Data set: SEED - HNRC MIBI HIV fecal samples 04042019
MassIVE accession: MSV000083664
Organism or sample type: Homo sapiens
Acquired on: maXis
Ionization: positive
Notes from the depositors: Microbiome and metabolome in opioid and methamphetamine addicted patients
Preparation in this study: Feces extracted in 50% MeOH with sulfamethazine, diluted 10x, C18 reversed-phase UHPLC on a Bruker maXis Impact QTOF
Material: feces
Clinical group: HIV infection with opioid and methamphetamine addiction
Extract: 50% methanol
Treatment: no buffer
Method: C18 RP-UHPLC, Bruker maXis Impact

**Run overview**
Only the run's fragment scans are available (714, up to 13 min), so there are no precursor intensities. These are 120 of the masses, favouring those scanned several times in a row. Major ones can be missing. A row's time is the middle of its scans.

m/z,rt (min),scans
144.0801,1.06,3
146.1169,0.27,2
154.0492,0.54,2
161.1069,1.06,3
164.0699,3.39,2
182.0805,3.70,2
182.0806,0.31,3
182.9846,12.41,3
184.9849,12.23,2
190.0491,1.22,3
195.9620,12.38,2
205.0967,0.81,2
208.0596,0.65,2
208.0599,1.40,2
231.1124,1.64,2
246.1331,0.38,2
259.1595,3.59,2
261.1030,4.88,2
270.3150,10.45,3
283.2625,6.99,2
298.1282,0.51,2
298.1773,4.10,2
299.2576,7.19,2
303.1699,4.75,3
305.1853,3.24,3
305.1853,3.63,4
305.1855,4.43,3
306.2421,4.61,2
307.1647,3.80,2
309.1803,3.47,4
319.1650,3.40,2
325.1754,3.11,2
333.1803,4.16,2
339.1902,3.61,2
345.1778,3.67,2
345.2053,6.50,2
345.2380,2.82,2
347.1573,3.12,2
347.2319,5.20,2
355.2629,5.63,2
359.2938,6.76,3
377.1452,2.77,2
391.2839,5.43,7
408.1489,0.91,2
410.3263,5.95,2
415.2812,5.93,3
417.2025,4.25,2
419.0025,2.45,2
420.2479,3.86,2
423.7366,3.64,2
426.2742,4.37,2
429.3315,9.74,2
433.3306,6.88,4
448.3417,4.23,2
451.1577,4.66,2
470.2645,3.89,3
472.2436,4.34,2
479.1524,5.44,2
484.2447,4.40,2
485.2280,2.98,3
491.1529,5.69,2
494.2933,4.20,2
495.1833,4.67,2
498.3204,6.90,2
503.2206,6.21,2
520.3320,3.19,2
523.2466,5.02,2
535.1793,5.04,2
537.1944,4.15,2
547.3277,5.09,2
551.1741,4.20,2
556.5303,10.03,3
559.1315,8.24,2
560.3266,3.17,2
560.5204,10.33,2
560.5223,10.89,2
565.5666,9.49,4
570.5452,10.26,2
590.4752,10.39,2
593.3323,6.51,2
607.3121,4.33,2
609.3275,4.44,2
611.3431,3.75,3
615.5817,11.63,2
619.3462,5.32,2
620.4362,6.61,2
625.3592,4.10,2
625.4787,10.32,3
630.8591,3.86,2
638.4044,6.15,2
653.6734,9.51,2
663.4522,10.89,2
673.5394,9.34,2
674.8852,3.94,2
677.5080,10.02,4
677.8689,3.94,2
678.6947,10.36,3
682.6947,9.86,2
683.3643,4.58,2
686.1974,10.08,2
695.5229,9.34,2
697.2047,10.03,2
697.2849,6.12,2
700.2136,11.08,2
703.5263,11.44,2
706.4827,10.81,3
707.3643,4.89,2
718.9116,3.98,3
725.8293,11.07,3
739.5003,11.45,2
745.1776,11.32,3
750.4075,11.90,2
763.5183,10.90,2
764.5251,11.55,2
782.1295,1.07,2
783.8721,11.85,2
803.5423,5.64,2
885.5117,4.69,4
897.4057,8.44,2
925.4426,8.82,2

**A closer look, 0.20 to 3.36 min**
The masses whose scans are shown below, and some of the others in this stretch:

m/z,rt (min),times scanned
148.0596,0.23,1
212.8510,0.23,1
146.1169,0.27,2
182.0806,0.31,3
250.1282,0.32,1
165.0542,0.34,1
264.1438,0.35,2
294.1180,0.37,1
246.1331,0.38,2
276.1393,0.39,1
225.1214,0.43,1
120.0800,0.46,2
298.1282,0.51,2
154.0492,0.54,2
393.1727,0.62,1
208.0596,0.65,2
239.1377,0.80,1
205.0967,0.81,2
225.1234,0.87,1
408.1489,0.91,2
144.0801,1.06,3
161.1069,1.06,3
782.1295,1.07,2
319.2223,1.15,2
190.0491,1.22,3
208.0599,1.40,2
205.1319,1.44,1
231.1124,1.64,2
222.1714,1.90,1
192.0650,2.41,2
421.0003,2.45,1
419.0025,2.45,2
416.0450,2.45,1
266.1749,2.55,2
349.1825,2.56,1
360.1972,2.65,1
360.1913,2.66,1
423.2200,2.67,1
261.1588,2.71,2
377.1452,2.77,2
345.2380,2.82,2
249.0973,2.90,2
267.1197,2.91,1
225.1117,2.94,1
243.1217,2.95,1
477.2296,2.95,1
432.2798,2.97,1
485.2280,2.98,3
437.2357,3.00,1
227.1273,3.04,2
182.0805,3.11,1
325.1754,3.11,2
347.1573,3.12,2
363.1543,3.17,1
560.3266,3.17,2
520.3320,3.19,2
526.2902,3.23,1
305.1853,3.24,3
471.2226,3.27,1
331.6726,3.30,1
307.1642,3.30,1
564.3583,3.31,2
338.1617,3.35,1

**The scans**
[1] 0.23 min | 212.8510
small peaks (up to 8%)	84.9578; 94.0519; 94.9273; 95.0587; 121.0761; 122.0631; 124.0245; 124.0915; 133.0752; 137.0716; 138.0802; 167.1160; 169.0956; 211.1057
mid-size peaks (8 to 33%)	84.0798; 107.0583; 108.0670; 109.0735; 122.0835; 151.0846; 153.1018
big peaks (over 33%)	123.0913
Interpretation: Unknown.

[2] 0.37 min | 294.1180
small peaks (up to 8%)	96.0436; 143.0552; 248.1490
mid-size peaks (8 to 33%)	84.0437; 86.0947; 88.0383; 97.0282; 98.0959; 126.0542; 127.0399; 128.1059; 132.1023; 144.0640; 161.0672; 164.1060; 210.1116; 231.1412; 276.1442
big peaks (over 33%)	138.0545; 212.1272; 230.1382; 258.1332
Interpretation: The ion is C11H20NO8+.

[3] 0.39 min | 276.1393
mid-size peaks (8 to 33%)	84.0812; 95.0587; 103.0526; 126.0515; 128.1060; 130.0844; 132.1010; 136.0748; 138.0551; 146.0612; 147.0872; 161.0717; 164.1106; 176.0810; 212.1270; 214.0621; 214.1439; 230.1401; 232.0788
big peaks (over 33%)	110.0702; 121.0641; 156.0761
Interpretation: By mass alone: 84.0812 C5H10N+. Commonly read as 84.0812 (lysine or pipecolate immonium), though other structures fit.

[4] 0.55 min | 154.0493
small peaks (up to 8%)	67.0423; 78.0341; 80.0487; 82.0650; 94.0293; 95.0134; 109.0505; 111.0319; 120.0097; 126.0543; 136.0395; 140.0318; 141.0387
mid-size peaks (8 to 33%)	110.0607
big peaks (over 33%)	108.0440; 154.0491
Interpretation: C7H8NO3+; most likely C7H7NO3 as [M+H]+. No structure assigned. This scan alone may not settle the call. Confidence 0.90.
Fragment ions:
  m/z 154.0491 C7H8NO3+ precursor
  m/z 136.0395 C7H6NO2+ (H2O lost)
  m/z 126.0543 C6H8NO2+ (CO lost)
  m/z 111.0319 C5H5NO2+•
  m/z 108.0440 C6H6NO+ (CH2O2 lost)
  m/z 94.0293 C5H4NO+ (C2H4O2 lost)
  m/z 80.0487 C5H6N+ (C2H2O3 lost)
  m/z 78.0341 C5H4N+ (C2H4O3 lost)
Candidates for C7H7NO3 [M+H]+, with the chance of each:
  0.25 5-Aminosalicylic acid, Nc1ccc(O)c(C(=O)O)c1
  0.75 other

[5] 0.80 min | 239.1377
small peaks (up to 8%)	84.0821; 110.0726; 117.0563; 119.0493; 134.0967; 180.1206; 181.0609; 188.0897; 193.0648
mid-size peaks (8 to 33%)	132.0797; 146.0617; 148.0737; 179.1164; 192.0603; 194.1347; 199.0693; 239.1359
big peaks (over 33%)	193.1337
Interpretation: Neutral losses: C2H4O2 to 179.1164, C3H9NO2 to 148.0737. Tentative formulas, best first: C12H19N2O3+, score 0.67. The first would be C12H18N2O3 as [M+H]+. Assuming C12H19N2O3+: assigned product ions: 193.1337 C11H17N2O+, 181.0609 C8H9N2O3+, 179.1164 C10H15N2O+, 134.0967 C9H12N+, 132.0797 C9H10N+, 119.0493 C8H7O+.

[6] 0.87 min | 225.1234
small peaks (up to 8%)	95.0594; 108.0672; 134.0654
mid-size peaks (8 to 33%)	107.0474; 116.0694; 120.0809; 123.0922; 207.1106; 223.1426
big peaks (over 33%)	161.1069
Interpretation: C11H17N2O3+; most likely C11H16N2O3 as [M+H]+. No structure assigned. Confidence 0.86.
Fragment ions:
  m/z 161.1069 C10H13N2+ (CH2O2 + H2O lost)
  m/z 120.0809 C8H10N+ (C3H7NO3 lost)
  m/z 116.0694 C5H10NO2+ (C6H7NO lost)
  m/z 95.0594 C5H7N2+ (C6H10O3 lost)

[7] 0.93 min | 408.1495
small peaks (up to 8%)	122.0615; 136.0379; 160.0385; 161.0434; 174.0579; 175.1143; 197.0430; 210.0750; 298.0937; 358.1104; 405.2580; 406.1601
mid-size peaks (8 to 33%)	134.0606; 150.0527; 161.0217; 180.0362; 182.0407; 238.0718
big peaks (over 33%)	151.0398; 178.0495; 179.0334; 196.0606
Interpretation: C16H26NO11+; most likely C16H25NO11 as [M+H]+. No structure assigned. This scan alone may not settle the call. Confidence 0.86.
Fragment ions:
  m/z 358.1104 C15H20NO9+
  m/z 210.0750 C10H12NO4+ (C6H14O7 lost)
  m/z 197.0430 C9H9O5+
  m/z 196.0606 C9H10NO4+
  m/z 179.0334 C9H7O4+
  m/z 178.0495 C9H8NO3+
  m/z 161.0434 C6H9O5+
  m/z 161.0217 C9H5O3+
  m/z 160.0385 C9H6NO2+
  m/z 136.0379 C7H6NO2+

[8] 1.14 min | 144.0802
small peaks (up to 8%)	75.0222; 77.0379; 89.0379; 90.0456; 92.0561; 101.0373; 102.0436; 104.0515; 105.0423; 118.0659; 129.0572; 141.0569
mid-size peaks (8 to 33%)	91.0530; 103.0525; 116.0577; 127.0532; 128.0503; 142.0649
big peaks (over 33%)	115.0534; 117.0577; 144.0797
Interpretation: The ion is C10H10N+. Confidence 1.00. Class: Indoles and derivatives.
Fragment ions:
  m/z 144.0797 C10H10N+ precursor
  m/z 127.0532 C10H7+ (NH3 lost)
  m/z 117.0577 C8H7N+•
  m/z 115.0534 C9H7+ (CH3N lost)
  m/z 91.0530 C7H7+ (C3H3N lost)
  m/z 89.0379 C7H5+ (C3H5N lost)

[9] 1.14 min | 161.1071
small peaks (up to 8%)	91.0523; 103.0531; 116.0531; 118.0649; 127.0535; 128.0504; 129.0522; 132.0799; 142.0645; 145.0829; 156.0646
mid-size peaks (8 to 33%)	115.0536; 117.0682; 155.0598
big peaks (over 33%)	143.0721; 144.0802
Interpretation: [M+H]+ of C10H12N2, probably Tryptamine, NCCc1c[nH]c2ccccc12. Confidence 0.83. Class: Indoles and derivatives.
Fragment ions:
  m/z 144.0802 C10H10N+ (NH3 lost)
  m/z 143.0721 C10H9N+•
  m/z 115.0536 C9H7+ (CH6N2 lost)
Candidates for C10H12N2 [M+H]+, with the chance of each:
  0.83 Tryptamine, NCCc1c[nH]c2ccccc12
  0.17 other

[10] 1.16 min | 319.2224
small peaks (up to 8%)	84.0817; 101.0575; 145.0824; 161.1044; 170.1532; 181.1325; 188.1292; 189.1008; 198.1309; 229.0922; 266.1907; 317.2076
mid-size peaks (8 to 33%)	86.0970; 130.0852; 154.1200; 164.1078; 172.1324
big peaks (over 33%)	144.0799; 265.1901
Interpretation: Tentative composition C15H31N2O5+. This spectrum alone may not be enough to confirm it. Confidence 0.53.
Fragment ions:
  m/z 265.1901 C15H25N2O2+ (3 H2O lost)
  m/z 172.1324 C9H18NO2+ (C6H13NO3 lost)
  m/z 170.1532 C10H20NO+ (C5H11NO4 lost)
  m/z 144.0799 C10H10N+
  m/z 130.0852 C6H12NO2+ (C9H19NO3 lost)
  m/z 86.0970 C5H12N+

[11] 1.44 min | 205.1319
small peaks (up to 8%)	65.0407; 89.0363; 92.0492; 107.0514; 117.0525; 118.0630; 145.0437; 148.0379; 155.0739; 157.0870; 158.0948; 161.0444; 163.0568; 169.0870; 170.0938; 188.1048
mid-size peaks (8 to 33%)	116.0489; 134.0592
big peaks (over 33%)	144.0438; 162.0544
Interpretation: By mass alone: 116.0489 C8H6N+, 92.0492 C6H6N+.

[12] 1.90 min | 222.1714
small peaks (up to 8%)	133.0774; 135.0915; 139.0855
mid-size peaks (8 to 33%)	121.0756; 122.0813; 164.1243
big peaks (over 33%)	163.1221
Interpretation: C11H20N5+; most likely C11H19N5 as [M+H]+. No structure assigned. Confidence 0.99. Class: Diazines.
Fragment ions:
  m/z 163.1221 C10H15N2+ (CH5N3 lost)
  m/z 135.0915 C8H11N2+ (C3H9N3 lost)
  m/z 121.0756 C7H9N2+ (C4H11N3 lost)

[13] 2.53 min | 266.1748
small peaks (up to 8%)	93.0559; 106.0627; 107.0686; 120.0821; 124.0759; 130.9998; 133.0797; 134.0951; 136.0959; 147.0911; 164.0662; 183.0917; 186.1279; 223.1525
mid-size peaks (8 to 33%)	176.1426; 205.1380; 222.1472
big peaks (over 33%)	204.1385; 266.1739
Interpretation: Tentative composition C15H24NO3+. This spectrum alone may not be enough to confirm it.

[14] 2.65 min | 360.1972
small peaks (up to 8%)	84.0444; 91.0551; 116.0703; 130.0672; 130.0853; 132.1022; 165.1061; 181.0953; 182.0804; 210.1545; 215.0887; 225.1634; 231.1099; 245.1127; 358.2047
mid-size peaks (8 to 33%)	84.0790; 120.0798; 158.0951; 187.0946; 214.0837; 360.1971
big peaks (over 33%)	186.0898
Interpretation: By mass alone: 158.0951 C11H12N+, 120.0798 C8H10N+, 116.0703 C5H10NO2+.

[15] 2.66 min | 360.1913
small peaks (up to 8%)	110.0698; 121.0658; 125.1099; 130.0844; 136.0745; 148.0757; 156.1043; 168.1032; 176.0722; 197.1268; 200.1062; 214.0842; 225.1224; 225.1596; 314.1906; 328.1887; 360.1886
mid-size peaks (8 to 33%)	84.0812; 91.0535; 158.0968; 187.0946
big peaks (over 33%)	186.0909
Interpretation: C19H26N3O4+; most likely C19H25N3O4 as [M+H]+. No structure assigned. Confidence 0.79.
Fragment ions:
  m/z 360.1886 C19H26N3O4+ precursor
  m/z 225.1596 C12H21N2O2+ (C7H5NO2 lost)
  m/z 197.1268 C10H17N2O2+ (C9H9NO2 lost)
  m/z 186.0909 C12H12NO+ (C7H14N2O3 lost)
  m/z 148.0757 C9H10NO+
  m/z 136.0745 C8H10NO+
  m/z 91.0535 C7H7+
  m/z 84.0812 C5H10N+

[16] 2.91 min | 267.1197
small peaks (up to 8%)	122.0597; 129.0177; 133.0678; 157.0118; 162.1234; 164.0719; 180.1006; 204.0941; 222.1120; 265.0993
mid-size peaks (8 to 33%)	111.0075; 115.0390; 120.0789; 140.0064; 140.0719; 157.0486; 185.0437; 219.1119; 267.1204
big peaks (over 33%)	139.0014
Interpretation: By mass alone: 122.0597 C7H8NO+, 115.0390 C5H7O3+.

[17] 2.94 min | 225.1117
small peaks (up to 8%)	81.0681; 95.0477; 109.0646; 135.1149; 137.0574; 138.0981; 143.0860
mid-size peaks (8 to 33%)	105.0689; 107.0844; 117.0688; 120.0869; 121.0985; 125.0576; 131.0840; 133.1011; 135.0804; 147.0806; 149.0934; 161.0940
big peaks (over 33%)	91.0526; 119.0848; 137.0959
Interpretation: The ion is C12H17O4+. Confidence 1.00.
Fragment ions:
  m/z 147.0806 C10H11O+ (C2H6O3 lost)
  m/z 137.0959 C9H13O+ (C3H4O3 lost)
  m/z 135.0804 C9H11O+ (C3H6O3 lost)
  m/z 133.1011 C10H13+ (C2H4O4 lost)
  m/z 131.0840 C10H11+ (C2H6O4 lost)
  m/z 119.0848 C9H11+ (C3H6O4 lost)
  m/z 117.0688 C9H9+ (C3H8O4 lost)
  m/z 109.0646 C7H9O+ (C5H8O3 lost)
  m/z 107.0844 C8H11+ (C4H6O4 lost)
  m/z 105.0689 C8H9+ (C4H8O4 lost)

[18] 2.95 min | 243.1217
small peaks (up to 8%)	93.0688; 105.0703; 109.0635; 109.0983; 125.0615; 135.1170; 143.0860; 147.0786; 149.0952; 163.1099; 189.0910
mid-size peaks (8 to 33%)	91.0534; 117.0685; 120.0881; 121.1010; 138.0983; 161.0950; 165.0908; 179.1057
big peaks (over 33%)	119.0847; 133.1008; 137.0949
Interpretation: C12H19O5+; most likely C12H18O5 as [M+H]+. No structure assigned. Confidence 0.97.
Fragment ions:
  m/z 179.1057 C11H15O2+ (CH2O2 + H2O lost)
  m/z 165.0908 C10H13O2+ (C2H6O3 lost)
  m/z 161.0950 C11H13O+
  m/z 137.0949 C9H13O+ (C3H6O4 lost)
  m/z 133.1008 C10H13+ (C2H6O5 lost)
  m/z 121.1010 C9H13+ (C3H6O5 lost)
  m/z 119.0847 C9H11+ (C3H8O5 lost)
  m/z 117.0685 C9H9+
  m/z 105.0703 C8H9+ (C4H10O5 lost)
  m/z 93.0688 C7H9+ (C5H10O5 lost)
  m/z 91.0534 C7H7+ (C5H12O5 lost)

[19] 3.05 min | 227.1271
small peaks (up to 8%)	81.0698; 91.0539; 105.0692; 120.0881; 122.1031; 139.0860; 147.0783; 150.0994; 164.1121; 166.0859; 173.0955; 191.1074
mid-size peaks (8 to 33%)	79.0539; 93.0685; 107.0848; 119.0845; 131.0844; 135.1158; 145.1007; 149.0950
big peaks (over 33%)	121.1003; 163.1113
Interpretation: C12H19O4+; most likely C12H18O4 as [M+H]+. No structure assigned. Confidence 0.93.
Fragment ions:
  m/z 163.1113 C11H15O+ (CH2O2 + H2O lost)
  m/z 149.0950 C10H13O+ (C2H6O3 lost)
  m/z 145.1007 C11H13+
  m/z 135.1158 C10H15+ (C2H4O4 lost)
  m/z 131.0844 C10H11+
  m/z 121.1003 C9H13+ (C3H6O4 lost)
  m/z 119.0845 C9H11+ (C3H8O4 lost)
  m/z 107.0848 C8H11+ (C4H8O4 lost)
  m/z 105.0692 C8H9+ (C4H10O4 lost)
  m/z 93.0685 C7H9+ (C5H10O4 lost)
  m/z 91.0539 C7H7+ (C5H12O4 lost)
  m/z 79.0539 C6H7+ (C6H12O4 lost)
Candidates for C12H18O4 [M+H]+, with the chance of each:
  0.16 12-hydroxyjasmonic acid, O=C(O)CC1CCC(=O)C1CC=CCCO
  0.10 5-[4-(5-oxooxolan-2-yl)butyl]oxolan-2-one, O=C1CCC(CCCCC2CCC(=O)O2)O1
  0.03 3-(2-oxo-1-oxaspiro[4.5]decan-4-yl)propanoic acid, O=C(O)CCC1CC(=O)OC12CCCCC2
  0.71 other

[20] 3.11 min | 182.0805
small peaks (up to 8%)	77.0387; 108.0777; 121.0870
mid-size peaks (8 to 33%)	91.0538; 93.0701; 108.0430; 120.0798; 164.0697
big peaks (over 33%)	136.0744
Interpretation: C9H12NO3+; most likely C9H11NO3 as [M+H]+. No structure assigned. Confidence 0.98.
Fragment ions:
  m/z 164.0697 C9H10NO2+ (H2O lost)
  m/z 136.0744 C8H10NO+ (CH2O2 lost)
  m/z 120.0798 C8H10N+ (CH2O3 lost)
  m/z 108.0430 C6H6NO+ (C3H6O2 lost)
  m/z 93.0701 C7H9+ (C2H3NO3 lost)
  m/z 91.0538 C7H7+ (C2H5NO3 lost)
  m/z 77.0387 C6H5+ (C3H7NO3 lost)

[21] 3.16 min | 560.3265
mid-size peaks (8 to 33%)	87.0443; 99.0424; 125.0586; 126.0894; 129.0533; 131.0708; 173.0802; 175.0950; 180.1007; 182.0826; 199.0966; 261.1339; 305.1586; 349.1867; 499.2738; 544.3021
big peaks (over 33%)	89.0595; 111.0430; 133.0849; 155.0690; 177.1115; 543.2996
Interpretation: C24H50NO13+; most likely C24H46O13 as [M+NH4]+. No structure assigned. Confidence 0.96.
Fragment ions:
  m/z 543.2996 C24H47O13+ (NH3 lost)
  m/z 499.2738 C22H43O12+ (C2H7NO lost)
  m/z 305.1586 C14H25O7+
  m/z 261.1339 C15H19NO3+•
  m/z 199.0966 C10H15O4+
  m/z 180.1007 C10H14NO2+
  m/z 177.1115 C8H17O4+
  m/z 175.0950 C8H15O4+
  m/z 173.0802 C8H13O4+
  m/z 155.0690 C8H11O3+
  m/z 133.0849 C6H13O3+
  m/z 129.0533 C6H9O3+
  m/z 125.0586 C7H9O2+
  m/z 111.0430 C6H7O2+
  m/z 89.0595 C4H9O2+
  m/z 87.0443 C4H7O2+

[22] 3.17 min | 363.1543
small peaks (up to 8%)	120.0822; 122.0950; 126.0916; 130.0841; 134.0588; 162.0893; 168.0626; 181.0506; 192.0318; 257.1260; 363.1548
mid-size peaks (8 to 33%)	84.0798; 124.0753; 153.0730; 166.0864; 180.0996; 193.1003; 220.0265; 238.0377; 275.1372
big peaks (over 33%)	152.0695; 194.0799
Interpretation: C18H23N2O6+; most likely C18H22N2O6 as [M+H]+. No structure assigned. Confidence 0.72.
Fragment ions:
  m/z 363.1548 C18H23N2O6+ precursor
  m/z 275.1372 C15H19N2O3+ (C3H4O3 lost)
  m/z 257.1260 C15H17N2O2+ (C3H6O4 lost)
  m/z 194.0799 C10H12NO3+ (C8H11NO3 lost)
  m/z 193.1003 C15H13+ (C3H10N2O6 lost)
  m/z 166.0864 C9H12NO2+ (C9H11NO4 lost)
  m/z 152.0695 C8H10NO2+
  m/z 134.0588 C8H8NO+
  m/z 126.0916 C7H12NO+
  m/z 124.0753 C7H10NO+
  m/z 122.0950 C8H12N+
  m/z 84.0798 C5H10N+

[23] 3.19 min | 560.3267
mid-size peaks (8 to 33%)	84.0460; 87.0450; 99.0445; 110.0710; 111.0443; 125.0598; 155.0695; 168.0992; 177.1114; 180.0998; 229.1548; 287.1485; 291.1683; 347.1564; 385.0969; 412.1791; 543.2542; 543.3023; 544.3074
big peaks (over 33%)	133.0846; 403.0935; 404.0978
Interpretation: The ion is C24H50NO13+. This scan alone may not settle the call.

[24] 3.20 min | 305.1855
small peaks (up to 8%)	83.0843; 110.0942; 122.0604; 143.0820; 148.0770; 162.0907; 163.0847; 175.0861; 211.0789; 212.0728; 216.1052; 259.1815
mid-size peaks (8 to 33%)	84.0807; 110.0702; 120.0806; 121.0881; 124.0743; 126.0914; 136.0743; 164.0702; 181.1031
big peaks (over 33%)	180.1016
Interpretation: Tentative formulas, best first: C17H25N2O3+, score 0.87. The first would be C17H24N2O3 as [M+H]+. Assuming C17H25N2O3+: assigned product ions: 180.1016 C10H14NO2+, 175.0861 C10H11N2O+, 164.0702 C9H10NO2+, 162.0907 C10H12NO+, 136.0743 C8H10NO+, 126.0914 C7H12NO+, 124.0743 C7H10NO+, 122.0604 C7H8NO+, 120.0806 C8H10N+, 84.0807 C5H10N+, 83.0843 C6H11+.

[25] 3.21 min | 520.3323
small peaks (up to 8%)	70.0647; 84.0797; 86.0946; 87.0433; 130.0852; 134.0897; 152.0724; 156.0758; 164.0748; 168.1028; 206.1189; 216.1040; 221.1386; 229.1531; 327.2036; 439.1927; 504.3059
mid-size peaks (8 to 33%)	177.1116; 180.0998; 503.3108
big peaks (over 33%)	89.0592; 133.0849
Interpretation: [M+NH4]+ of C22H46O12, probably undecaethylene glycol, OCCOCCOCCOCCOCCOCCOCCOCCOCCOCCOCCO. This scan alone may not settle the call. Confidence 0.79.
Fragment ions:
  m/z 177.1116 C8H17O4+
  m/z 133.0849 C6H13O3+
  m/z 89.0592 C4H9O2+
  m/z 87.0433 C4H7O2+
Candidates for C22H46O12 [M+NH4]+, with the chance of each:
  0.79 undecaethylene glycol, OCCOCCOCCOCCOCCOCCOCCOCCOCCOCCOCCO
  0.05 CCOC(O)COCCOCCOCCOCCOCCOCCOCCOCCOCCO
  0.16 other

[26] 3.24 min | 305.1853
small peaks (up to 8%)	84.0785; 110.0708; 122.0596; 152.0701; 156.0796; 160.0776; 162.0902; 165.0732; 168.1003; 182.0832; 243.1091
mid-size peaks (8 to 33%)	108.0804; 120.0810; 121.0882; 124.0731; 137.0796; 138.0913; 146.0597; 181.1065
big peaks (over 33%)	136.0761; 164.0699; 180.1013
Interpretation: By mass alone: 156.0796 C11H10N+, 152.0701 C8H10NO2+, 138.0913 C8H12NO+, 122.0596 C7H8NO+, 120.0810 C8H10N+, 110.0708 C5H8N3+, 108.0804 C7H10N+.

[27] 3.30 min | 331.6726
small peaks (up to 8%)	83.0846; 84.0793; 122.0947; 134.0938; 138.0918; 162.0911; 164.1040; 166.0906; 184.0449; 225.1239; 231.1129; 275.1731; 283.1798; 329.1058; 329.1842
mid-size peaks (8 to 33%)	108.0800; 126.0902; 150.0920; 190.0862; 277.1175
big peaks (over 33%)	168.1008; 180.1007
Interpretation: By mass alone: 108.0800 C7H10N+, 83.0846 C6H11+.

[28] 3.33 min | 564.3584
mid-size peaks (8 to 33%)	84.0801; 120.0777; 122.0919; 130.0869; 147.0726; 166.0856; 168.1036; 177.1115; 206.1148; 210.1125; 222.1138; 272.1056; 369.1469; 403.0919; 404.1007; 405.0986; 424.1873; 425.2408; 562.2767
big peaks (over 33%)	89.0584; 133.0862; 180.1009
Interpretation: Tentative composition C24H54NO13+. Confidence 0.59.
Fragment ions:
  m/z 210.1125 C11H16NO3+
  m/z 180.1009 C10H14NO2+
  m/z 177.1115 C8H17O4+
  m/z 166.0856 C9H12NO2+
  m/z 133.0862 C6H13O3+
  m/z 89.0584 C4H9O2+

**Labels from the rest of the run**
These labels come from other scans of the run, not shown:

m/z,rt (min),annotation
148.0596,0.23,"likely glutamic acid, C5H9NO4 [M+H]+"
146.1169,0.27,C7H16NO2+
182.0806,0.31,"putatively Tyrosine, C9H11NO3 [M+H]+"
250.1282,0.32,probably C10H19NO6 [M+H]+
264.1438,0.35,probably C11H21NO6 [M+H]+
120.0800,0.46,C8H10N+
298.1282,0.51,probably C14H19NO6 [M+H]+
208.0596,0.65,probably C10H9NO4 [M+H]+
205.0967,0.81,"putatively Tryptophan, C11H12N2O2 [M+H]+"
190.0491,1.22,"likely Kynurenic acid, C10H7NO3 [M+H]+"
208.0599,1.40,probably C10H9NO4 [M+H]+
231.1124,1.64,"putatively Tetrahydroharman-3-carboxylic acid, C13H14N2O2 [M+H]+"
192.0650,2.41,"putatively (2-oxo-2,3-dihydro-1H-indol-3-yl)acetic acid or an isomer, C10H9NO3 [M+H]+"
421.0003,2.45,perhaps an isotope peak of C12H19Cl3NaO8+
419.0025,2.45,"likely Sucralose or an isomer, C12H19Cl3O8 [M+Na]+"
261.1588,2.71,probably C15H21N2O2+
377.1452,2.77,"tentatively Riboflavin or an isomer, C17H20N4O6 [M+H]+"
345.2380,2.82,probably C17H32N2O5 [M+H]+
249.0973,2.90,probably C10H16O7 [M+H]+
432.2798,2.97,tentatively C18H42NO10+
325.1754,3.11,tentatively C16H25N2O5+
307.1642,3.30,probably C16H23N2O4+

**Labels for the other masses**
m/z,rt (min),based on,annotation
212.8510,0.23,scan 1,unknown
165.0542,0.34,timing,probably [M+H-NH3]+ of the molecule that gives 182.0806 (putatively Tyrosine)
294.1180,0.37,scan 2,probably C11H20NO8+
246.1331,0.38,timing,probably [M+H-H2O]+ of the molecule that gives 264.1438 (C11H21NO6)
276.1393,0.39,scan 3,unknown
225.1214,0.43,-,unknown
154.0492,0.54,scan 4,probably C7H7NO3 [M+H]+
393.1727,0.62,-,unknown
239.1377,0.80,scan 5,unknown
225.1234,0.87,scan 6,probably C11H16N2O3 [M+H]+
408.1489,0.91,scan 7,probably C16H25NO11 [M+H]+
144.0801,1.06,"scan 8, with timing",probably [M+H-NH3]+ of the molecule that gives 161.1069 (likely Tryptamine)
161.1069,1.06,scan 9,"likely Tryptamine, C10H12N2 [M+H]+"
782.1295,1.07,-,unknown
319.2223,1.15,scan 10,tentatively C15H31N2O5+
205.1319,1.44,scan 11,unknown
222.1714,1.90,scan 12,probably C11H19N5 [M+H]+
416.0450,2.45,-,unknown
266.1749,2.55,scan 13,tentatively C15H24NO3+
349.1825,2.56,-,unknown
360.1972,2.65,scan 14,unknown
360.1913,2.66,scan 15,probably C19H25N3O4 [M+H]+
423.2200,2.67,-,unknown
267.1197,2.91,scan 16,unknown
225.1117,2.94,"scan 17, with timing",probably [M+H-H2O]+ of the molecule that gives 243.1217 (C12H18O5)
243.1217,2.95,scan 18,probably C12H18O5 [M+H]+
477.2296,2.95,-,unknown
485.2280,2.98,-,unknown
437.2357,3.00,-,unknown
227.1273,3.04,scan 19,probably C12H18O4 [M+H]+
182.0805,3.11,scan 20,probably C9H11NO3 [M+H]+
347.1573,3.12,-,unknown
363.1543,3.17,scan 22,probably C18H22N2O6 [M+H]+
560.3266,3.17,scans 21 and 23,probably C24H46O13 [M+NH4]+
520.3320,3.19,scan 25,"likely undecaethylene glycol, C22H46O12 [M+NH4]+, usually a lab contaminant"
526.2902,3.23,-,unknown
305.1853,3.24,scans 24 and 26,unknown
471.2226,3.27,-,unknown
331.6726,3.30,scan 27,unknown
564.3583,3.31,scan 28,tentatively C24H54NO13+
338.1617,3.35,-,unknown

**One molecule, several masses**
- At 0.31 min, 2 masses probably come from one molecule, putatively Tyrosine (C9H11NO3): 182.0806 [M+H]+ and 165.0542 [M+H-NH3]+.
- At 0.35 min, 2 masses probably come from one molecule, C11H21NO6: 264.1438 [M+H]+ and 246.1331 [M+H-H2O]+.
- At 1.06 min, 2 masses probably come from one molecule, likely Tryptamine (C10H12N2): 161.1069 [M+H]+ and 144.0801 [M+H-NH3]+.
- At 2.95 min, 2 masses probably come from one molecule, C12H18O5: 243.1217 [M+H]+ and 225.1117 [M+H-H2O]+.